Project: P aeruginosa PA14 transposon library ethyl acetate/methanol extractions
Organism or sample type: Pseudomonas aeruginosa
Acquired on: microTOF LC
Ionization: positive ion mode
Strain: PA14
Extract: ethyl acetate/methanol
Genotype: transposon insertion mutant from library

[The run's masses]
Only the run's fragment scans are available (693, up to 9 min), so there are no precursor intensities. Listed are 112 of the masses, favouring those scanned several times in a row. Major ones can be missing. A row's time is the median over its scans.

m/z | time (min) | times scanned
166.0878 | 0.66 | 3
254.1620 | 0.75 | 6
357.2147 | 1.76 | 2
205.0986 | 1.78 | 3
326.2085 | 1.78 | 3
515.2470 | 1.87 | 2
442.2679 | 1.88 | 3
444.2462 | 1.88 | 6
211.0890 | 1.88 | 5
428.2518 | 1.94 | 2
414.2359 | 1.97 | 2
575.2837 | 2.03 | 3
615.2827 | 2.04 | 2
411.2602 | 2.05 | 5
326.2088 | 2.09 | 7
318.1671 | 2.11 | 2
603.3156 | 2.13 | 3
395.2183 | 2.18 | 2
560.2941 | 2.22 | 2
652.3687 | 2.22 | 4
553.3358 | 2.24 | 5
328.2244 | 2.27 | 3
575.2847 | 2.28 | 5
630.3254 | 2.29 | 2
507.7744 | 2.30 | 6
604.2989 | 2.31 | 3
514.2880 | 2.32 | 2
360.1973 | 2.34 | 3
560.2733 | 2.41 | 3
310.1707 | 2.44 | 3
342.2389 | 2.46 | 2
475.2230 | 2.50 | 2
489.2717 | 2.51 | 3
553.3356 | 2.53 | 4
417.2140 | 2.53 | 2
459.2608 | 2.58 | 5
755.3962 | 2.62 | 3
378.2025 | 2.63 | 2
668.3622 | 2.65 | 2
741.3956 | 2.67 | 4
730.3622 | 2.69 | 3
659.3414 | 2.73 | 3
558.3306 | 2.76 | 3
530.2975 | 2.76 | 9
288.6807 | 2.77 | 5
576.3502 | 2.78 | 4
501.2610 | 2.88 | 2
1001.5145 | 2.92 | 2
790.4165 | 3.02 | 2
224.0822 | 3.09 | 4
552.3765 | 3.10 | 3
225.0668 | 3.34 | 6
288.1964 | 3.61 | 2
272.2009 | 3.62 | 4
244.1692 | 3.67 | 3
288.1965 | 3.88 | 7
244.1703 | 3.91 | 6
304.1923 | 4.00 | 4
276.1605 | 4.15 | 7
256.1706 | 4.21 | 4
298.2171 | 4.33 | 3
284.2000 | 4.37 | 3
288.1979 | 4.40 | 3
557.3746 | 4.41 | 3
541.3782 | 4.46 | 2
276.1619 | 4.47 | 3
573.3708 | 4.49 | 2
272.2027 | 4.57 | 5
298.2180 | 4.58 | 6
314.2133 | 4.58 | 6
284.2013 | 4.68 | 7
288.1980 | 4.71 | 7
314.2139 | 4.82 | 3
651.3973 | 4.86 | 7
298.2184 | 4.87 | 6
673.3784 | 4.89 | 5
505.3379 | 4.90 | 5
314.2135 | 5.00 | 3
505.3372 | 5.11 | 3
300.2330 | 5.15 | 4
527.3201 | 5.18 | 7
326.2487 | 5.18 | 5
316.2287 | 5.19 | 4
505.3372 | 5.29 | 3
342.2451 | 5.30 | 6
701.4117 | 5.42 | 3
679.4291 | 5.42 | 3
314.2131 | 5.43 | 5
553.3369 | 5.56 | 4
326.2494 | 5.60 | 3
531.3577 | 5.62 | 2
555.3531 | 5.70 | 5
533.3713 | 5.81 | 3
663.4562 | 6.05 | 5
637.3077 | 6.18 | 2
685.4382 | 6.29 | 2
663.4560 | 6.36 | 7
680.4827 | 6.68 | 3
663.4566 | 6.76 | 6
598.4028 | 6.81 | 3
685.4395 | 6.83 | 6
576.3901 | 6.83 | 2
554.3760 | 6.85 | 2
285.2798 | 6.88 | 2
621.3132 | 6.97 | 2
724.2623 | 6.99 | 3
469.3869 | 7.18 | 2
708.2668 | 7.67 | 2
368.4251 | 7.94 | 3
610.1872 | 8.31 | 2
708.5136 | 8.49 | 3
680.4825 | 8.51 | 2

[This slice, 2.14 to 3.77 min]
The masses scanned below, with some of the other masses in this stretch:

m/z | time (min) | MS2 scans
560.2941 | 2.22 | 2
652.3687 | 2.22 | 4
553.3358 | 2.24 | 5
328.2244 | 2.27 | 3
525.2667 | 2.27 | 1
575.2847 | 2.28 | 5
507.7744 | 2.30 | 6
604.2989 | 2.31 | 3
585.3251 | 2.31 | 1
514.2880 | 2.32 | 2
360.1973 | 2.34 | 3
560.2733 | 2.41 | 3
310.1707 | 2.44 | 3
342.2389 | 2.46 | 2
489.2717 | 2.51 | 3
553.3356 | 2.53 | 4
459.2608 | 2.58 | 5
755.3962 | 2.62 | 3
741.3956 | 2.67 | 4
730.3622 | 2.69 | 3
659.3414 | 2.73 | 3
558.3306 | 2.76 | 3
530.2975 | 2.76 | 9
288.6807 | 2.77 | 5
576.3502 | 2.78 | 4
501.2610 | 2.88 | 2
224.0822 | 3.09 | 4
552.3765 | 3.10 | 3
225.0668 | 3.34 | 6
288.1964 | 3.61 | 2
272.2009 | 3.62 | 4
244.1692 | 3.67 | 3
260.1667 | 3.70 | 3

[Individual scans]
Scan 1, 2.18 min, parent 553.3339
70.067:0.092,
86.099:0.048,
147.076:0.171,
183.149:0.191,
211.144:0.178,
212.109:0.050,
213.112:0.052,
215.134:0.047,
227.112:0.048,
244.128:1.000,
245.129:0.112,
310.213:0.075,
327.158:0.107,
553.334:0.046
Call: [M+H]+ of C26H44N6O7; a weak lead is CC(C)CC(N)C(=O)N1CCCC1C(=O)NC(C(=O)N1CCCC1C(=O)NC(CCC(N)=O)C(=O)O)C(C)C or something close to it.
Peaks:
  m/z 70.067 C4H8N+
  m/z 147.076 C5H11N2O3+
  m/z 183.149 C10H19N2O+
  m/z 211.144 C11H19N2O2+
  m/z 212.109 C14H14NO+
  m/z 244.128 C10H18N3O4+
  m/z 327.158 C15H23N2O6+
  m/z 553.334 precursor
Candidates for C26H44N6O7 [M+H]+, with the chance of each:
  CC(C)CC(N)C(=O)N1CCCC1C(=O)NC(C(=O)N1CCCC1C(=O)NC(CCC(N)=O)C(=O)O)C(C)C, p=43%
  CCC(C)C(N)C(=O)N1CCCC1C(=O)NC(C(=O)N1CCCC1C(=O)NC(CCC(N)=O)C(=O)O)C(C)C (in silico), p=7%
  something else, p=50%

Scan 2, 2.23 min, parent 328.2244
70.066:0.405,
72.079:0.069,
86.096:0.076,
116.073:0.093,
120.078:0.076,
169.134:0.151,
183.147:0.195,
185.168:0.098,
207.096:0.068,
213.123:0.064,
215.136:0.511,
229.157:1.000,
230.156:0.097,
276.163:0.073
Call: Likely formula C16H29N3O4 ([M+H]+, ion C16H30N3O4+).
Peaks:
  m/z 70.066 C4H8N+
  m/z 72.079 C4H10N+
  m/z 86.096 C5H12N+
  m/z 169.134 C9H17N2O+
  m/z 183.147 C10H19N2O+
  m/z 213.123 C10H17N2O3+
  m/z 215.136 C10H19N2O3+
  m/z 230.156 C15H20NO+
Candidates for C16H29N3O4 [M+H]+, with the chance of each:
  Diprotin B, CC(C)CC(NC(=O)C1CCCN1C(=O)C(N)C(C)C)C(=O)O, p=14%
  CCC(C)C(NC(=O)C1CCCN1C(=O)C(N)C(C)C)C(=O)O, p=10%
  something else, p=76%

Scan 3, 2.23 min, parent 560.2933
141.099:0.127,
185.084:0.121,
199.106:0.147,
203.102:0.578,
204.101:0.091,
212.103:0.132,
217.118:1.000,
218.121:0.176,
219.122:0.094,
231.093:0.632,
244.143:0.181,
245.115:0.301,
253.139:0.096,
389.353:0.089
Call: Likely formula C24H41N5O10 ([M+H]+, ion C24H42N5O10+). Likely class: Polypeptides. A better scan would help confirm this.
Peaks:
  m/z 203.102 C8H15N2O4+
  m/z 204.101 C12H14NO2+
  m/z 212.103 C9H14N3O3+
  m/z 217.118 C9H17N2O4+
  m/z 253.139 C9H21N2O6+
Candidates for C24H41N5O10 [M+H]+, with the chance of each:
  CCC(C)C(NC(=O)C(CCC(=O)O)NC(=O)C(N)C(C)O)C(=O)N1CCCC1C(=O)NC(C(=O)O)C(C)O (in silico), p=11%
  CC(C)CC(NC(=O)C(CCC(=O)O)NC(=O)C(N)C(C)O)C(=O)N1CCCC1C(=O)NC(C(=O)O)C(C)O (in silico), p=7%
  something else, p=82%

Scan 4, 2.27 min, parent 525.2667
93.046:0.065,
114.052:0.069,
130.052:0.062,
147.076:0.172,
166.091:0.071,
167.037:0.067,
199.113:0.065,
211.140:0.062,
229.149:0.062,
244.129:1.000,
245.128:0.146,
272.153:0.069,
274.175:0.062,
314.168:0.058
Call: Likely formula C23H36N6O8 ([M+H]+, ion C23H37N6O8+). Likely class: Polypeptides. A better scan would help confirm this.
Peaks:
  m/z 93.046 C5H5N2+
  m/z 147.076 C5H11N2O3+
  m/z 211.140 C6H19N4O4+
  m/z 244.129 C10H18N3O4+
  m/z 245.128 C14H17N2O2+
  m/z 272.153 C14H18N5O+
  m/z 274.175 C12H24N3O4+

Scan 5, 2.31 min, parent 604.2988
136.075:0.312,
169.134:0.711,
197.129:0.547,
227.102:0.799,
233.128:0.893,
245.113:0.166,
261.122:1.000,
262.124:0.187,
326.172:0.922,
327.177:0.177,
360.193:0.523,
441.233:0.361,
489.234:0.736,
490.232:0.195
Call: Likely beta-casochemotide-1, CC(C)C(NC(=O)C1CCCN1C(=O)C(N)Cc1ccc(O)cc1)C(=O)NC(CCC(=O)O)C(=O)N1CCCC1C(=O)O or a close isomer (C29H41N5O9, [M+H]+).
Peaks:
  m/z 136.075 C8H10NO+
  m/z 169.134 C9H17N2O+
  m/z 197.129 C10H17N2O2+
  m/z 227.102 C10H15N2O4+
  m/z 233.128 C13H17N2O2+
  m/z 245.113 C10H17N2O5+
  m/z 489.234 C24H33N4O7+

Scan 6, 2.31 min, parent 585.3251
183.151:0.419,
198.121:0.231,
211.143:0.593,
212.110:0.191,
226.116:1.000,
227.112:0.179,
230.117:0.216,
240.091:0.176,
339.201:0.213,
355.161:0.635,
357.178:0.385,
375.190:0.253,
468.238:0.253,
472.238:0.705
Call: Tentative composition C26H45N6O9+. A better scan would help confirm this.
Peaks:
  m/z 183.151 C10H19N2O+
  m/z 230.117 C14H16NO2+
  m/z 357.178 C15H25N4O6+
  m/z 468.238 C22H34N3O8+
  m/z 472.238 C20H34N5O8+

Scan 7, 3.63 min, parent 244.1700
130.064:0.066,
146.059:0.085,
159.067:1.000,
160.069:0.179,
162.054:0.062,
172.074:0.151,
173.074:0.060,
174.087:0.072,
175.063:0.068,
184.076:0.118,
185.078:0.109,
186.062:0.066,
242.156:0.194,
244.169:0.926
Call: [M+H]+ of C16H21NO, probably HHQ, CCCCCCCc1cc(=O)c2ccccc2[nH]1. A better scan would help confirm this.
Peaks:
  m/z 130.064 C9H8N+
  m/z 146.059 C9H8NO+ from *c1cc(=O)c2ccccc2[nH]1
  m/z 244.169 precursor
Candidates for C16H21NO [M+H]+, with the chance of each:
  HHQ, CCCCCCCc1cc(=O)c2ccccc2[nH]1, p=79%
  something else, p=21%

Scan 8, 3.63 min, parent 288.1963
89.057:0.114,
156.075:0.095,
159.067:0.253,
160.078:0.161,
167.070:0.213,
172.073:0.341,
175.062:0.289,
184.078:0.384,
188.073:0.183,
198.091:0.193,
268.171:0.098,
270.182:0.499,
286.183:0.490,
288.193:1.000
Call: The ion is C18H26NO2+.

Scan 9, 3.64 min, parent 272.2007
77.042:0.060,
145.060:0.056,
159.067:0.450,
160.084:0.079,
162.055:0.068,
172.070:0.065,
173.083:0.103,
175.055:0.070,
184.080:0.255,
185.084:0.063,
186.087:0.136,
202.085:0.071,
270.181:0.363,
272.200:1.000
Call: The ion is C18H26NO+. A better scan would help confirm this.

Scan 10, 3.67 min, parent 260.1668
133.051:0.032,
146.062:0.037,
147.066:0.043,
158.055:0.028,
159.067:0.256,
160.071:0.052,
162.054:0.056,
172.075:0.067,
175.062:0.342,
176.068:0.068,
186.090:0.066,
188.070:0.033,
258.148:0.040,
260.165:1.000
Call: Reads as calcium adduct ion (CaC15H26N+).

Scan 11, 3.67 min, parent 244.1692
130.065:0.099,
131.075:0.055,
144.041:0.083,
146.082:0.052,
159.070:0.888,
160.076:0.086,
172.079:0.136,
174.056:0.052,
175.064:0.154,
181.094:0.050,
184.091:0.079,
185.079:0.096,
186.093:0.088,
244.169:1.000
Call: Likely formula C16H21NO ([M+H]+, ion C16H22NO+).
Peaks:
  m/z 130.065 C9H8N+
  m/z 160.076 C10H10NO+ loss of C6H12
  m/z 186.093 C12H12NO+ loss of C4H10
  m/z 244.169 precursor

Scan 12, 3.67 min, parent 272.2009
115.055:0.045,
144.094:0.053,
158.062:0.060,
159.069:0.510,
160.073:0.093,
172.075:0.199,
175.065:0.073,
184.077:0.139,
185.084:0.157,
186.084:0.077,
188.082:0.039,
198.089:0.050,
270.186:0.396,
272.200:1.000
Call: The ion is C18H26NO+. A better scan would help confirm this.

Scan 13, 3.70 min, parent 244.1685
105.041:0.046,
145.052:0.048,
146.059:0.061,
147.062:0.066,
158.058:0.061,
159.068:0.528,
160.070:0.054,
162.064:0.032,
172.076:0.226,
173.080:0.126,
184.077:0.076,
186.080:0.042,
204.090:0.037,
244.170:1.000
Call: [M+H]+ of C16H21NO, probably HHQ, CCCCCCCc1cc(=O)c2ccccc2[nH]1. A better scan would help confirm this.
Peaks:
  m/z 146.059 C9H8NO+ from *c1cc(=O)c2ccccc2[nH]1
  m/z 158.058 C10H8NO+ from *Cc1cc(=O)c2ccccc2[nH]1
  m/z 172.076 C11H10NO+ from *CCc1cc(=O)c2ccccc2[nH]1
Candidates for C16H21NO [M+H]+, with the chance of each:
  HHQ, CCCCCCCc1cc(=O)c2ccccc2[nH]1, p=73%
  something else, p=27%

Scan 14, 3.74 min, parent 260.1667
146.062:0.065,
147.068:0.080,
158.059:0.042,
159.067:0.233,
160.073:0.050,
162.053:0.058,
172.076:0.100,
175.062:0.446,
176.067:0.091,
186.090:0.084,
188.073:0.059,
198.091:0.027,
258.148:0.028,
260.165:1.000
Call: Reads as calcium adduct ion (CaC15H26N+).

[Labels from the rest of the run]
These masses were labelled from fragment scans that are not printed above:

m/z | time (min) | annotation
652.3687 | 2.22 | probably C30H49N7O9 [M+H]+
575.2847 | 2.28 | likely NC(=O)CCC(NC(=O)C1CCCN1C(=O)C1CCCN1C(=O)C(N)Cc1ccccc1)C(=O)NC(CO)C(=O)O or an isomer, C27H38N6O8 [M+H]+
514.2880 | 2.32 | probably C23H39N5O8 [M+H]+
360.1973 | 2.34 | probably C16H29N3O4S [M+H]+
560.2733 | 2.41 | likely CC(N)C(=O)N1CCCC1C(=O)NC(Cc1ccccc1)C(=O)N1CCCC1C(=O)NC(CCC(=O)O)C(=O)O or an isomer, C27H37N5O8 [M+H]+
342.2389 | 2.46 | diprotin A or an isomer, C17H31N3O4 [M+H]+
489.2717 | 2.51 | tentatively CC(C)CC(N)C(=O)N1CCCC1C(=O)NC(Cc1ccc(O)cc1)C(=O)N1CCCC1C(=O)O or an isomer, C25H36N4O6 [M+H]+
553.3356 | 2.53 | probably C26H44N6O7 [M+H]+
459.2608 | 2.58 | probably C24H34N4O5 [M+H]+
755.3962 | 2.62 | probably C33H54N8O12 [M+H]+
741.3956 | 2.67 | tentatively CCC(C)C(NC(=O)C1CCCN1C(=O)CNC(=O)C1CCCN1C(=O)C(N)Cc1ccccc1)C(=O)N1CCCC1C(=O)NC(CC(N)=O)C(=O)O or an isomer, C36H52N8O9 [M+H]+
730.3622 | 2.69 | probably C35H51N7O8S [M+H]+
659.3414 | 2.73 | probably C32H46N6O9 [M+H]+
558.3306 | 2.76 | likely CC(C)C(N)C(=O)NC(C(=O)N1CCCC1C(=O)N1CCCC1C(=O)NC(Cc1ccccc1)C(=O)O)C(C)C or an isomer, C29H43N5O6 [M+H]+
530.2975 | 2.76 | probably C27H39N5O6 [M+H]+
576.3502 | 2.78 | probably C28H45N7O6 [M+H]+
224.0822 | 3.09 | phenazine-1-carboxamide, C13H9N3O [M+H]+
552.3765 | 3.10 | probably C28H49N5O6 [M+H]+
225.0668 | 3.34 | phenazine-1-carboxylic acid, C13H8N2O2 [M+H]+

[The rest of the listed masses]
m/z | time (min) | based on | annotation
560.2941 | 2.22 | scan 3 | probably C24H41N5O10 [M+H]+
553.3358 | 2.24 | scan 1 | tentatively CC(C)CC(N)C(=O)N1CCCC1C(=O)NC(C(=O)N1CCCC1C(=O)NC(CCC(N)=O)C(=O)O)C(C)C or an isomer, C26H44N6O7 [M+H]+
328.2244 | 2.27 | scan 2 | probably C16H29N3O4 [M+H]+
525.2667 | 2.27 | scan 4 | probably C23H36N6O8 [M+H]+
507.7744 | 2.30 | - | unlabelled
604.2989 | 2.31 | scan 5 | likely beta-casochemotide-1 or an isomer, C29H41N5O9 [M+H]+
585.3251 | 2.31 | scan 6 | tentatively C26H45N6O9+
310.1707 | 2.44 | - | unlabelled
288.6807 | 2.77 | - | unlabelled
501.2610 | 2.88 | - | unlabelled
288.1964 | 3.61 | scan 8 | probably C18H26NO2+
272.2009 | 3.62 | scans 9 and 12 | probably C18H26NO+
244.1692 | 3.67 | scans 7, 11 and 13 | likely HHQ, C16H21NO [M+H]+
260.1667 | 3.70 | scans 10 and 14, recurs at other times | probably a calcium adduct ion (perhaps background, or a peak's tail)